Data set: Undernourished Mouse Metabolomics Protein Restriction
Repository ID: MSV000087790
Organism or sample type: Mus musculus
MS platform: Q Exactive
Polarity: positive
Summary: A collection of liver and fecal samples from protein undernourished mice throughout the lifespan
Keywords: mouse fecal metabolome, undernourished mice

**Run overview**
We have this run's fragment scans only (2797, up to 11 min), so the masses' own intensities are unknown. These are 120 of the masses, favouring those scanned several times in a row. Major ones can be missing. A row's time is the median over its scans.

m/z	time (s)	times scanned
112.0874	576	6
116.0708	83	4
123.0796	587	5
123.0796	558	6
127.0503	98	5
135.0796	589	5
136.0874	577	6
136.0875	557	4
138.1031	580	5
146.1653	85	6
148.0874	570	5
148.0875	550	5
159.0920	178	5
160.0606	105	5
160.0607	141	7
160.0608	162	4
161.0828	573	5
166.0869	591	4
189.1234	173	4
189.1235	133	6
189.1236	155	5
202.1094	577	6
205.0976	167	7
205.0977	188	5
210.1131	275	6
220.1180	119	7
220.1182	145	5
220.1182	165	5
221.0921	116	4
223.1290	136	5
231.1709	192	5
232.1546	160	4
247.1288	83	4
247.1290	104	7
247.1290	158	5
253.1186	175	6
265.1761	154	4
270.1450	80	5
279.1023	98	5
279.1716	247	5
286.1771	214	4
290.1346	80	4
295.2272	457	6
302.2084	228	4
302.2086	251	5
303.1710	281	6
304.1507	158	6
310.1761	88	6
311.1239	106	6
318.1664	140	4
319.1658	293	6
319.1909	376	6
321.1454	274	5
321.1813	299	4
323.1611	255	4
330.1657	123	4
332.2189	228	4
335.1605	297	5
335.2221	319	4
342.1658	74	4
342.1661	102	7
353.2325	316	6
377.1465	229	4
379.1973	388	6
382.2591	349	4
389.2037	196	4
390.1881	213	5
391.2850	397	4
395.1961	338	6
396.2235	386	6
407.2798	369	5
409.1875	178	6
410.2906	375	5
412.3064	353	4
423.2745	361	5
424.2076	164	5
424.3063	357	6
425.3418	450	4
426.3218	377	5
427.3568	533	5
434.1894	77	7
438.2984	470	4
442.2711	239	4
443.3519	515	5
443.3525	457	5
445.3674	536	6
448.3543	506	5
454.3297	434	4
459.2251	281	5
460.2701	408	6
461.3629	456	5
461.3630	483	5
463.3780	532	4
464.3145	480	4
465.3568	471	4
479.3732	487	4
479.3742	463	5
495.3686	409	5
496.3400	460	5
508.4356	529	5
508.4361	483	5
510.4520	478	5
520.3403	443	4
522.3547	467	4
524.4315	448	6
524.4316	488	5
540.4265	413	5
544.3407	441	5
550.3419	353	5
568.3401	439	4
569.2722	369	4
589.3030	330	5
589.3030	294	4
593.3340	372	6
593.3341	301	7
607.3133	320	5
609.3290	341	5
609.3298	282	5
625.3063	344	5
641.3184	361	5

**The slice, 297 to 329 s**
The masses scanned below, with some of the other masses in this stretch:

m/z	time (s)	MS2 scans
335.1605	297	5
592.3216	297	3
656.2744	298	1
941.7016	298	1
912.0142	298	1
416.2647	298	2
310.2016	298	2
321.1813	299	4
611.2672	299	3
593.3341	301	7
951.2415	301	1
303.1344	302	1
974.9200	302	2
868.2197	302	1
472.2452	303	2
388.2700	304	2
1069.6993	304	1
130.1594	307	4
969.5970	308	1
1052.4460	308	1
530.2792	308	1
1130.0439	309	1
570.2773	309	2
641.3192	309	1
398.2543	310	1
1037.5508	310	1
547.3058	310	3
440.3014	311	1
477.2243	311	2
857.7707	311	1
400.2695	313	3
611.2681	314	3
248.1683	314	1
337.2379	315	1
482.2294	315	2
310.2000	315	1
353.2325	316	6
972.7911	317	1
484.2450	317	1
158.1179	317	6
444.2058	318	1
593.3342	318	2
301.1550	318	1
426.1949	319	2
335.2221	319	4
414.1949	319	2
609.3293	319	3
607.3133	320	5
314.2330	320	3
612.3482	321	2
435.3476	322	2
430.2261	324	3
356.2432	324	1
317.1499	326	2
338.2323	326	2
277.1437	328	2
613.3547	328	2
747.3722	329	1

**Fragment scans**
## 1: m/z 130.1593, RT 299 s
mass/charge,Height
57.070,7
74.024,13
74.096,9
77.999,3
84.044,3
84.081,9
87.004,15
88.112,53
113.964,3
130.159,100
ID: The ion is C8H20N+. Likely class: Organonitrogen compounds.
Assigned peaks: 57.070: C4H9+ (C4H11N lost) | 74.096: C4H12N+ (C4H8 lost) | 88.112: C5H14N+ (C3H6 lost) | 130.159: C8H20N+ precursor

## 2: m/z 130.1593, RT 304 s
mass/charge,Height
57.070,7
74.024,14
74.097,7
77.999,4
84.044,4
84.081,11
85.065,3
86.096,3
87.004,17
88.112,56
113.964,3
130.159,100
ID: The ion is C8H20N+.
Assigned peaks: 57.070: C4H9+ (C4H11N lost) | 74.097: C4H12N+ (C4H8 lost) | 86.096: C5H12N+ (C3H8 lost) | 88.112: C5H14N+ (C3H6 lost) | 130.159: C8H20N+ precursor

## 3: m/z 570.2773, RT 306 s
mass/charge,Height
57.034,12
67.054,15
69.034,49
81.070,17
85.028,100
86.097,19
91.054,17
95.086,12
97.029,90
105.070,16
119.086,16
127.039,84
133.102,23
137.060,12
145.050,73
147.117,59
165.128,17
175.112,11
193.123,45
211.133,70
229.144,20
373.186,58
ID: C24H44NO14+; most likely C24H40O14 as [M+NH4]+. No structure assigned.
Assigned peaks: 57.034: C3H5O+ | 67.054: C5H7+ | 69.034: C4H5O+ | 81.070: C6H9+ | 85.028: C4H5O2+ | 91.054: C7H7+ | 95.086: C7H11+ | 97.029: C5H5O2+ | 105.070: C8H9+ | 119.086: C9H11+ | 127.039: C6H7O3+ | 133.102: C10H13+ | 137.060: C8H9O2+ | 145.050: C6H9O4+ | 147.117: C11H15+ | 165.128: C11H17O+ | 175.112: C12H15O+ | 193.123: C12H17O2+ | 211.133: C12H19O3+ | 229.144: C12H21O4+ | 373.186: C18H29O8+ (C6H15NO6 lost)

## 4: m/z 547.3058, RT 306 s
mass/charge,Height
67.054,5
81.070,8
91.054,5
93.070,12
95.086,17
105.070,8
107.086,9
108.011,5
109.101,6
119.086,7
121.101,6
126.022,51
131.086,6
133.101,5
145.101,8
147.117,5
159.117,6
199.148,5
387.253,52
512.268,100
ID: Tentative composition C26H47N2O8S+. Another ion of the same compound would help confirm this.
Assigned peaks: 67.054: C5H7+ | 81.070: C6H9+ | 91.054: C7H7+ | 93.070: C7H9+ | 95.086: C7H11+ | 105.070: C8H9+ | 107.086: C8H11+ | 108.011: C2H6NO2S+ | 109.101: C8H13+ | 119.086: C9H11+ | 121.101: C9H13+ | 126.022: C2H8NO3S+ | 131.086: C10H11+ | 133.101: C10H13+ | 145.101: C11H13+ | 147.117: C11H15+ | 159.117: C12H15+ | 199.148: C15H19+ | 387.253: C24H35O4+ | 512.268: C26H42NO7S+ (H2O + NH3 lost)

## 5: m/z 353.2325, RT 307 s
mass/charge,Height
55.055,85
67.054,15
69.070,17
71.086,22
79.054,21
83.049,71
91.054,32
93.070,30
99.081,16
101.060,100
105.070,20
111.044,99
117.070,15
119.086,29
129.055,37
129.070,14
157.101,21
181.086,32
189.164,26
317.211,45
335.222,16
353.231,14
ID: The ion is C20H33O5+.
Assigned peaks: 55.055: C4H7+ | 67.054: C5H7+ | 69.070: C5H9+ | 71.086: C5H11+ | 79.054: C6H7+ | 83.049: C5H7O+ | 91.054: C7H7+ | 93.070: C7H9+ | 99.081: C6H11O+ | 101.060: C5H9O2+ | 105.070: C8H9+ | 111.044: C6H7O2+ | 117.070: C9H9+ | 119.086: C9H11+ | 129.055: C6H9O3+ | 129.070: C10H9+ | 157.101: C12H13+ | 181.086: C10H13O3+ (C10H20O2 lost) | 189.164: C14H21+ (C6H12O5 lost) | 317.211: C20H29O3+ (2 H2O lost) | 335.222: C20H31O4+ (H2O lost) | 353.231: C20H33O5+ precursor

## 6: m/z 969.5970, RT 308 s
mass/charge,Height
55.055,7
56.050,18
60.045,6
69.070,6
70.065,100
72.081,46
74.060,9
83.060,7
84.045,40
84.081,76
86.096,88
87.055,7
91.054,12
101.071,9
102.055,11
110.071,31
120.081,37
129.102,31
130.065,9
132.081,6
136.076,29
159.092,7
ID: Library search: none. Formula: undetermined. By mass alone: 159.092 C10H11N2+, 136.076 C8H10NO+, 132.081 C9H10N+, 130.065 C9H8N+, 129.102 C6H13N2O+, 120.081 C8H10N+, 102.055 C4H8NO2+, 101.071 C4H9N2O+, 91.054 C7H7+, 87.055 C3H7N2O+, 86.096 C5H12N+, 84.081 C5H10N+, 84.045 C4H6NO+, 83.060 C4H7N2+, 74.060 C3H8NO+, 72.081 C4H10N+, 70.065 C4H8N+, 69.070 C5H9+, 60.045 C2H6NO+, 56.050 C3H6N+, 55.055 C4H7+. Often a marker: 136.076 (tyrosine immonium), 120.081 (phenylalanine immonium), 86.096 (leucine or isoleucine immonium); isomers are possible.

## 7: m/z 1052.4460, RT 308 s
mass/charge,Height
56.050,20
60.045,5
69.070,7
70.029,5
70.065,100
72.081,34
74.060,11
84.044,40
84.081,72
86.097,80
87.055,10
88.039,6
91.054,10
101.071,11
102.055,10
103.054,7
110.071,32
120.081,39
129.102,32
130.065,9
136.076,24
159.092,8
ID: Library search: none. Formula: undetermined. By mass alone: 159.092 C10H11N2+, 136.076 C8H10NO+, 130.065 C9H8N+, 129.102 C6H13N2O+, 120.081 C8H10N+, 103.054 C8H7+, 102.055 C4H8NO2+, 101.071 C4H9N2O+, 91.054 C7H7+, 88.039 C3H6NO2+, 87.055 C3H7N2O+, 86.097 C5H12N+, 84.081 C5H10N+, 84.044 C4H6NO+, 74.060 C3H8NO+, 72.081 C4H10N+, 70.065 C4H8N+, 70.029 C3H4NO+, 69.070 C5H9+, 60.045 C2H6NO+, 56.050 C3H6N+. Often a marker: 136.076 (tyrosine immonium), 120.081 (phenylalanine immonium), 86.097 (leucine or isoleucine immonium); isomers are possible.

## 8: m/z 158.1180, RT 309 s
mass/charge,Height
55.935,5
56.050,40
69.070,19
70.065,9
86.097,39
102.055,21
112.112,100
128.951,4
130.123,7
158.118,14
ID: C8H16NO2+; most likely C8H15NO2 as [M+H]+. No structure assigned.
Candidates for C8H15NO2 [M+H]+, with the chance of each: 2-(ethenylamino)-4-methylpentanoic acid, C=CNC(CC(C)C)C(=O)O: 0.13 | 2-methyl-4-(2-methylpropyl)-1,3-oxazolidin-5-one, CC(C)CC1NC(C)OC1=O: 0.04 | not listed: 0.83
Assigned peaks: 56.050: C3H6N+ (C5H10O2 lost) | 69.070: C5H9+ (C3H7NO2 lost) | 70.065: C4H8N+ (C4H8O2 lost) | 86.097: C5H12N+ (C3H4O2 lost) | 102.055: C4H8NO2+ (C4H8 lost) | 112.112: C7H14N+ (CH2O2 lost) | 130.123: C7H16NO+ (CO lost) | 158.118: C8H16NO2+ precursor

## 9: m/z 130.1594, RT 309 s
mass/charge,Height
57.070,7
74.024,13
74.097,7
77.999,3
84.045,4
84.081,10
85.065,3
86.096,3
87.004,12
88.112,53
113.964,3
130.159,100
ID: The ion is C8H20N+.
Assigned peaks: 57.070: C4H9+ (C4H11N lost) | 74.097: C4H12N+ (C4H8 lost) | 86.096: C5H12N+ (C3H8 lost) | 88.112: C5H14N+ (C3H6 lost) | 130.159: C8H20N+ precursor

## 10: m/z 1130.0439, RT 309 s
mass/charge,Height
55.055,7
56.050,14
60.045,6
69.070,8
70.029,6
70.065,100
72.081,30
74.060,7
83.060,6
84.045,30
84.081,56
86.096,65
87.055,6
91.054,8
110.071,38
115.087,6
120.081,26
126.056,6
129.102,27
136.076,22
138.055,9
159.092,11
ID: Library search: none. Formula: undetermined. By mass alone: 159.092 C10H11N2+, 138.055 C7H8NO2+, 136.076 C8H10NO+, 129.102 C6H13N2O+, 126.056 C6H8NO2+, 120.081 C8H10N+, 115.087 C5H11N2O+, 91.054 C7H7+, 87.055 C3H7N2O+, 86.096 C5H12N+, 84.081 C5H10N+, 84.045 C4H6NO+, 83.060 C4H7N2+, 74.060 C3H8NO+, 72.081 C4H10N+, 70.065 C4H8N+, 70.029 C3H4NO+, 69.070 C5H9+, 60.045 C2H6NO+, 56.050 C3H6N+, 55.055 C4H7+. Often a marker: 136.076 (tyrosine immonium), 120.081 (phenylalanine immonium), 86.096 (leucine or isoleucine immonium); isomers are possible.

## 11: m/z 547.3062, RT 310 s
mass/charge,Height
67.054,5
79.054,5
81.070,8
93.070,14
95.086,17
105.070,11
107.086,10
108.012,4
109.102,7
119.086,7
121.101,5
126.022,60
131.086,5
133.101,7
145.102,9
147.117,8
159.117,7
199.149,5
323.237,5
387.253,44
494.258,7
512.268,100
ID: The ion is C26H47N2O8S+. Another ion of the same compound would help confirm this.
Assigned peaks: 67.054: C5H7+ | 79.054: C6H7+ | 81.070: C6H9+ | 93.070: C7H9+ | 95.086: C7H11+ | 105.070: C8H9+ | 107.086: C8H11+ | 108.012: C2H6NO2S+ | 109.102: C8H13+ | 119.086: C9H11+ | 121.101: C9H13+ | 126.022: C2H8NO3S+ | 131.086: C10H11+ | 133.101: C10H13+ | 145.102: C11H13+ | 147.117: C11H15+ | 159.117: C12H15+ | 199.149: C15H19+ | 387.253: C24H35O4+ | 494.258: C26H40NO6S+ (2 H2O + NH3 lost) | 512.268: C26H42NO7S+ (H2O + NH3 lost)

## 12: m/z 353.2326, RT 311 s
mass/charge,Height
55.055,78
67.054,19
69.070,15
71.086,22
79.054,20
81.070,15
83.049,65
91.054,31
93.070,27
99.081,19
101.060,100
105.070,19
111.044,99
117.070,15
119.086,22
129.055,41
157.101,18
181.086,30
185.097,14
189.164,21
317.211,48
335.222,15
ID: The ion is C20H33O5+.
Assigned peaks: 55.055: C4H7+ | 67.054: C5H7+ | 69.070: C5H9+ | 71.086: C5H11+ | 79.054: C6H7+ | 81.070: C6H9+ | 83.049: C5H7O+ | 91.054: C7H7+ | 93.070: C7H9+ | 99.081: C6H11O+ | 101.060: C5H9O2+ | 105.070: C8H9+ | 111.044: C6H7O2+ | 117.070: C9H9+ | 119.086: C9H11+ | 129.055: C6H9O3+ | 157.101: C12H13+ | 181.086: C10H13O3+ (C10H20O2 lost) | 185.097: C13H13O+ | 189.164: C14H21+ (C6H12O5 lost) | 317.211: C20H29O3+ (2 H2O lost) | 335.222: C20H31O4+ (H2O lost)

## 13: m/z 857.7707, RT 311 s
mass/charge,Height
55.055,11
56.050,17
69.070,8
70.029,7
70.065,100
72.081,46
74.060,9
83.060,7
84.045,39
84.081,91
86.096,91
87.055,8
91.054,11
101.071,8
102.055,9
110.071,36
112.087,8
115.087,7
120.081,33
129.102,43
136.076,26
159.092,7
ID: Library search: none. Formula: undetermined. By mass alone: 159.092 C10H11N2+, 136.076 C8H10NO+, 129.102 C6H13N2O+, 120.081 C8H10N+, 115.087 C5H11N2O+, 112.087 C5H10N3+, 102.055 C4H8NO2+, 101.071 C4H9N2O+, 91.054 C7H7+, 87.055 C3H7N2O+, 86.096 C5H12N+, 84.081 C5H10N+, 84.045 C4H6NO+, 83.060 C4H7N2+, 74.060 C3H8NO+, 72.081 C4H10N+, 70.065 C4H8N+, 70.029 C3H4NO+, 69.070 C5H9+, 56.050 C3H6N+, 55.055 C4H7+. Often a marker: 136.076 (tyrosine immonium), 120.081 (phenylalanine immonium), 86.096 (leucine or isoleucine immonium); isomers are possible.

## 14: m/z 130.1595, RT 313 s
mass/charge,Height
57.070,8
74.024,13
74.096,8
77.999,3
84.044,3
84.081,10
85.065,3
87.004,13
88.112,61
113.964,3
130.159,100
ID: The ion is C8H20N+. Likely class: Organonitrogen compounds.
Assigned peaks: 57.070: C4H9+ (C4H11N lost) | 74.096: C4H12N+ (C4H8 lost) | 88.112: C5H14N+ (C3H6 lost) | 130.159: C8H20N+ precursor

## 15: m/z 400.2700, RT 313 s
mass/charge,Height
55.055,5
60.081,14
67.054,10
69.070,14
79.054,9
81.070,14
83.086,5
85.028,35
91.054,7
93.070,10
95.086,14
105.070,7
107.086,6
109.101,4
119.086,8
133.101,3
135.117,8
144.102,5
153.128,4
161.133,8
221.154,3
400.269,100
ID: Lipid: CAR 14:2;O2 (C21H37NO6, [M+H]+).
Assigned peaks: 55.055: C4H7+ | 60.081: C3H10N+ | 67.054: C5H7+ | 69.070: C5H9+ | 79.054: C6H7+ | 81.070: C6H9+ | 83.086: C6H11+ | 85.028: C4H5O2+ | 91.054: C7H7+ | 93.070: C7H9+ | 95.086: C7H11+ | 105.070: C8H9+ | 107.086: C8H11+ | 109.101: C8H13+ | 119.086: C9H11+ | 133.101: C10H13+ | 135.117: C10H15+ | 144.102: C7H14NO2+ | 153.128: C10H17O+ | 161.133: C12H17+ | 221.154: C14H21O2+ (C7H17NO4 lost) | 400.269: C21H38NO6+ precursor

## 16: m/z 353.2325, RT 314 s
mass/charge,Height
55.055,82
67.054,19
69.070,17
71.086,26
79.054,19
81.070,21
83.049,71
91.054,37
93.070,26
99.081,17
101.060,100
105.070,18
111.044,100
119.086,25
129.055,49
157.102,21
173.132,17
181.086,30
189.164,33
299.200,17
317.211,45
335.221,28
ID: The ion is C20H33O5+.
Assigned peaks: 55.055: C4H7+ | 67.054: C5H7+ | 69.070: C5H9+ | 71.086: C5H11+ | 79.054: C6H7+ | 81.070: C6H9+ | 83.049: C5H7O+ | 91.054: C7H7+ | 93.070: C7H9+ | 99.081: C6H11O+ | 101.060: C5H9O2+ | 105.070: C8H9+ | 111.044: C6H7O2+ | 119.086: C9H11+ | 129.055: C6H9O3+ | 157.102: C12H13+ | 173.132: C13H17+ (C7H16O5 lost) | 181.086: C10H13O3+ (C10H20O2 lost) | 189.164: C14H21+ (C6H12O5 lost) | 299.200: C20H27O2+ (3 H2O lost) | 317.211: C20H29O3+ (2 H2O lost) | 335.221: C20H31O4+ (H2O lost)

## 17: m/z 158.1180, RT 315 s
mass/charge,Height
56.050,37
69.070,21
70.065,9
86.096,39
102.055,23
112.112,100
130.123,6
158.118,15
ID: C8H16NO2+; most likely C8H15NO2 as [M+H]+. No structure assigned.
Candidates for C8H15NO2 [M+H]+, with the chance of each: 2-(ethenylamino)-4-methylpentanoic acid, C=CNC(CC(C)C)C(=O)O: 0.13 | 2-methyl-4-(2-methylpropyl)-1,3-oxazolidin-5-one, CC(C)CC1NC(C)OC1=O: 0.04 | not listed: 0.83
Assigned peaks: 56.050: C3H6N+ (C5H10O2 lost) | 69.070: C5H9+ (C3H7NO2 lost) | 70.065: C4H8N+ (C4H8O2 lost) | 86.096: C5H12N+ (C3H4O2 lost) | 102.055: C4H8NO2+ (C4H8 lost) | 112.112: C7H14N+ (CH2O2 lost) | 130.123: C7H16NO+ (CO lost) | 158.118: C8H16NO2+ precursor

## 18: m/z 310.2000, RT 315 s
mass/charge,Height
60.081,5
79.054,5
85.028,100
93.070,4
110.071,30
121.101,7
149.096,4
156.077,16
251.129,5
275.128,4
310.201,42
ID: Lipid: CAR 10:3 (C17H27NO4, [M+H]+).
Assigned peaks: 60.081: C3H10N+ | 79.054: C6H7+ | 85.028: C4H5O2+ | 93.070: C7H9+ | 121.101: C9H13+ (C8H15NO4 lost) | 149.096: C10H13O+ (C7H15NO3 lost) | 251.129: C14H19O4+ (C3H9N lost) | 310.201: C17H28NO4+ precursor

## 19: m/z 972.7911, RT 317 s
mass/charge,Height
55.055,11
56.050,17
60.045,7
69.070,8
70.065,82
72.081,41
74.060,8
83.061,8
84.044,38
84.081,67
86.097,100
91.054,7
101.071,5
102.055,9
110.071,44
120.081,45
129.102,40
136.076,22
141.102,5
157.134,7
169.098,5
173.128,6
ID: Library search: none. Formula: undetermined. By mass alone: 157.134 C8H17N2O+, 141.102 C7H13N2O+, 136.076 C8H10NO+, 129.102 C6H13N2O+, 120.081 C8H10N+, 102.055 C4H8NO2+, 101.071 C4H9N2O+, 91.054 C7H7+, 86.097 C5H12N+, 84.081 C5H10N+, 84.044 C4H6NO+, 83.061 C4H7N2+, 74.060 C3H8NO+, 72.081 C4H10N+, 70.065 C4H8N+, 69.070 C5H9+, 60.045 C2H6NO+, 56.050 C3H6N+, 55.055 C4H7+. Often a marker: 136.076 (tyrosine immonium), 120.081 (phenylalanine immonium), 86.097 (leucine or isoleucine immonium); isomers are possible.

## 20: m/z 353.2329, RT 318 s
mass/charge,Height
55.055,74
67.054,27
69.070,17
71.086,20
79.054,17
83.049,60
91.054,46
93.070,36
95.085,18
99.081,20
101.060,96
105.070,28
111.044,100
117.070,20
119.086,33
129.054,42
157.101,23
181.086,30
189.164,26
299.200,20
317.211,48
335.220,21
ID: The ion is C20H33O5+.
Assigned peaks: 55.055: C4H7+ | 67.054: C5H7+ | 69.070: C5H9+ | 71.086: C5H11+ | 79.054: C6H7+ | 83.049: C5H7O+ | 91.054: C7H7+ | 93.070: C7H9+ | 95.085: C7H11+ | 99.081: C6H11O+ | 101.060: C5H9O2+ | 105.070: C8H9+ | 111.044: C6H7O2+ | 117.070: C9H9+ | 119.086: C9H11+ | 129.054: C6H9O3+ | 157.101: C12H13+ | 181.086: C10H13O3+ (C10H20O2 lost) | 189.164: C14H21+ (C6H12O5 lost) | 299.200: C20H27O2+ (3 H2O lost) | 317.211: C20H29O3+ (2 H2O lost) | 335.220: C20H31O4+ (H2O lost)

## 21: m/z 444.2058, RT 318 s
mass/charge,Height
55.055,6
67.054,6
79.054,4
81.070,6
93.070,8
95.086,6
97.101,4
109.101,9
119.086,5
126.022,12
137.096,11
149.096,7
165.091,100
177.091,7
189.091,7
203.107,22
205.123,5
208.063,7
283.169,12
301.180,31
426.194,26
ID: Tentative composition C21H34NO7S+. Another ion of the same compound would help confirm this.
Assigned peaks: 55.055: C4H7+ | 67.054: C5H7+ | 79.054: C6H7+ | 81.070: C6H9+ | 93.070: C7H9+ | 95.086: C7H11+ | 97.101: C7H13+ | 109.101: C8H13+ | 119.086: C9H11+ | 126.022: C2H8NO3S+ | 137.096: C9H13O+ | 149.096: C10H13O+ | 165.091: C10H13O2+ | 177.091: C11H13O2+ | 189.091: C12H13O2+ | 203.107: C13H15O2+ | 205.123: C13H17O2+ | 208.063: C7H14NO4S+ | 283.169: C19H23O2+ | 301.180: C19H25O3+ | 426.194: C21H32NO6S+ (H2O lost)

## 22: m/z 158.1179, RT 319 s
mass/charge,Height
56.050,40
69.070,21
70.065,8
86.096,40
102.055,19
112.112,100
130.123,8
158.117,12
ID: C8H16NO2+; most likely C8H15NO2 as [M+H]+. No structure assigned.
Candidates for C8H15NO2 [M+H]+, with the chance of each: 2-(ethenylamino)-4-methylpentanoic acid, C=CNC(CC(C)C)C(=O)O: 0.13 | 2-methyl-4-(2-methylpropyl)-1,3-oxazolidin-5-one, CC(C)CC1NC(C)OC1=O: 0.04 | not listed: 0.83
Assigned peaks: 56.050: C3H6N+ (C5H10O2 lost) | 69.070: C5H9+ (C3H7NO2 lost) | 70.065: C4H8N+ (C4H8O2 lost) | 86.096: C5H12N+ (C3H4O2 lost) | 102.055: C4H8NO2+ (C4H8 lost) | 112.112: C7H14N+ (CH2O2 lost) | 130.123: C7H16NO+ (CO lost) | 158.117: C8H16NO2+ precursor

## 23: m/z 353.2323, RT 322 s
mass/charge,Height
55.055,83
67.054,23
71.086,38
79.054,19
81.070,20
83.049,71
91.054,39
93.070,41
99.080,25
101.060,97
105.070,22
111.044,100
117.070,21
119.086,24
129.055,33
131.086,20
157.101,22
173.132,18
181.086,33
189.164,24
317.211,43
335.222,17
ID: The ion is C20H33O5+.
Assigned peaks: 55.055: C4H7+ | 67.054: C5H7+ | 71.086: C5H11+ | 79.054: C6H7+ | 81.070: C6H9+ | 83.049: C5H7O+ | 91.054: C7H7+ | 93.070: C7H9+ | 99.080: C6H11O+ | 101.060: C5H9O2+ | 105.070: C8H9+ | 111.044: C6H7O2+ | 117.070: C9H9+ | 119.086: C9H11+ | 129.055: C6H9O3+ | 131.086: C10H11+ | 157.101: C12H13+ | 173.132: C13H17+ (C7H16O5 lost) | 181.086: C10H13O3+ (C10H20O2 lost) | 189.164: C14H21+ (C6H12O5 lost) | 317.211: C20H29O3+ (2 H2O lost) | 335.222: C20H31O4+ (H2O lost)

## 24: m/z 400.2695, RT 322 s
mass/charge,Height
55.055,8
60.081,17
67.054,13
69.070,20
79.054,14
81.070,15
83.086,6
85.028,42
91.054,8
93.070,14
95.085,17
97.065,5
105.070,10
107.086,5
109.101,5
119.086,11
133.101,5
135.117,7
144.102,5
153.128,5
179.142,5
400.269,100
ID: Lipid: CAR 14:2;O2 (C21H37NO6, [M+H]+).
Assigned peaks: 55.055: C4H7+ | 60.081: C3H10N+ | 67.054: C5H7+ | 69.070: C5H9+ | 79.054: C6H7+ | 81.070: C6H9+ | 83.086: C6H11+ | 85.028: C4H5O2+ | 91.054: C7H7+ | 93.070: C7H9+ | 95.085: C7H11+ | 97.065: C6H9O+ | 105.070: C8H9+ | 107.086: C8H11+ | 109.101: C8H13+ | 119.086: C9H11+ | 133.101: C10H13+ | 135.117: C10H15+ | 144.102: C7H14NO2+ | 153.128: C10H17O+ | 179.142: C12H19O+ | 400.269: C21H38NO6+ precursor

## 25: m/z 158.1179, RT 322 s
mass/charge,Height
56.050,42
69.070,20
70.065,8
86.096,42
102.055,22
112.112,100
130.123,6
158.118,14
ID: C8H16NO2+; most likely C8H15NO2 as [M+H]+. No structure assigned.
Candidates for C8H15NO2 [M+H]+, with the chance of each: 2-(ethenylamino)-4-methylpentanoic acid, C=CNC(CC(C)C)C(=O)O: 0.13 | 2-methyl-4-(2-methylpropyl)-1,3-oxazolidin-5-one, CC(C)CC1NC(C)OC1=O: 0.04 | not listed: 0.83
Assigned peaks: 56.050: C3H6N+ (C5H10O2 lost) | 69.070: C5H9+ (C3H7NO2 lost) | 70.065: C4H8N+ (C4H8O2 lost) | 86.096: C5H12N+ (C3H4O2 lost) | 102.055: C4H8NO2+ (C4H8 lost) | 112.112: C7H14N+ (CH2O2 lost) | 130.123: C7H16NO+ (CO lost) | 158.118: C8H16NO2+ precursor

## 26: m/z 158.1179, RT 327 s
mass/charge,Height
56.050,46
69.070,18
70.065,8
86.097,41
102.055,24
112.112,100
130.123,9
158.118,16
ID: C8H16NO2+; most likely C8H15NO2 as [M+H]+. No structure assigned.
Candidates for C8H15NO2 [M+H]+, with the chance of each: 2-(ethenylamino)-4-methylpentanoic acid, C=CNC(CC(C)C)C(=O)O: 0.13 | 2-methyl-4-(2-methylpropyl)-1,3-oxazolidin-5-one, CC(C)CC1NC(C)OC1=O: 0.04 | not listed: 0.83
Assigned peaks: 56.050: C3H6N+ (C5H10O2 lost) | 69.070: C5H9+ (C3H7NO2 lost) | 70.065: C4H8N+ (C4H8O2 lost) | 86.097: C5H12N+ (C3H4O2 lost) | 102.055: C4H8NO2+ (C4H8 lost) | 112.112: C7H14N+ (CH2O2 lost) | 130.123: C7H16NO+ (CO lost) | 158.118: C8H16NO2+ precursor

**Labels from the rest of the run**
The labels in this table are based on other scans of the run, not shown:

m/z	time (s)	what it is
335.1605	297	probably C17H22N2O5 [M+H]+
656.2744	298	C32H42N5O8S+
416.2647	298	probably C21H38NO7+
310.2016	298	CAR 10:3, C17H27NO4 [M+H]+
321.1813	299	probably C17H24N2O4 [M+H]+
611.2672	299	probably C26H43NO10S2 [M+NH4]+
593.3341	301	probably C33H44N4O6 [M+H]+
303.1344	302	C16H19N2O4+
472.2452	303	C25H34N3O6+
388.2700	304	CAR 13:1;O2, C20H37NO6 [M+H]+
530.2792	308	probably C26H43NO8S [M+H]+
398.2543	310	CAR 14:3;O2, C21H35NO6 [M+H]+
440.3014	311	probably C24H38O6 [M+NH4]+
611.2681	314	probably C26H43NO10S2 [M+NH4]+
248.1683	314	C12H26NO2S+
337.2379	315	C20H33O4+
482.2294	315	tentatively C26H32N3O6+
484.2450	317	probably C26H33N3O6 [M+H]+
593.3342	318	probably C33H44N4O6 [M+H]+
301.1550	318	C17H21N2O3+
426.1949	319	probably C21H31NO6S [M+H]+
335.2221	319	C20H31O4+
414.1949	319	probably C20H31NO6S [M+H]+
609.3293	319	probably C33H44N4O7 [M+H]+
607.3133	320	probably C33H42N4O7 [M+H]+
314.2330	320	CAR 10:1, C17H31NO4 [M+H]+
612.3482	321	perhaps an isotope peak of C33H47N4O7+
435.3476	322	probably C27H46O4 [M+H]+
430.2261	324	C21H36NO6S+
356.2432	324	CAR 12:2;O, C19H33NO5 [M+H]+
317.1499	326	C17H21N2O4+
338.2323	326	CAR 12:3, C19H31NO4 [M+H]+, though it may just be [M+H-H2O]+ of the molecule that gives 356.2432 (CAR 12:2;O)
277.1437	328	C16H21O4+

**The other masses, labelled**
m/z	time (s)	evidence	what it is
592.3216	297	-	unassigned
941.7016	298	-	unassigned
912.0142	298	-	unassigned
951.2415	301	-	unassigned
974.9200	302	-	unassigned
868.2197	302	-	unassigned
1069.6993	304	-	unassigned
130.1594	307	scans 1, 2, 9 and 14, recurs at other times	C8H20N+ (perhaps background, or a peak's tail)
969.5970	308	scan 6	unassigned
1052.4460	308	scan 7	unassigned
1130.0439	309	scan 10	unassigned
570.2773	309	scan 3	probably C24H40O14 [M+NH4]+
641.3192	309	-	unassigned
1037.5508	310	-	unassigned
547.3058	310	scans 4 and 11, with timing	probably [M+NH4]+ of the molecule that gives 530.2792 (C26H43NO8S)
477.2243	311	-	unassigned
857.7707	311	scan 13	unassigned
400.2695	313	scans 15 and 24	CAR 14:2;O2, C21H37NO6 [M+H]+
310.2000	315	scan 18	CAR 10:3, C17H27NO4 [M+H]+
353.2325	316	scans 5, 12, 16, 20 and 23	C20H33O5+
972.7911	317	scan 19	unassigned
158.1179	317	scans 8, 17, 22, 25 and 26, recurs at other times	probably C8H15NO2 [M+H]+ (perhaps background, or a peak's tail)
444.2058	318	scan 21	tentatively C21H34NO7S+
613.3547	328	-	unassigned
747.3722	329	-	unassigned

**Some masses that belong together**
- At 308 s, 2 masses probably come from one molecule, C26H43NO8S: 530.2792 [M+H]+ and 547.3058 [M+NH4]+.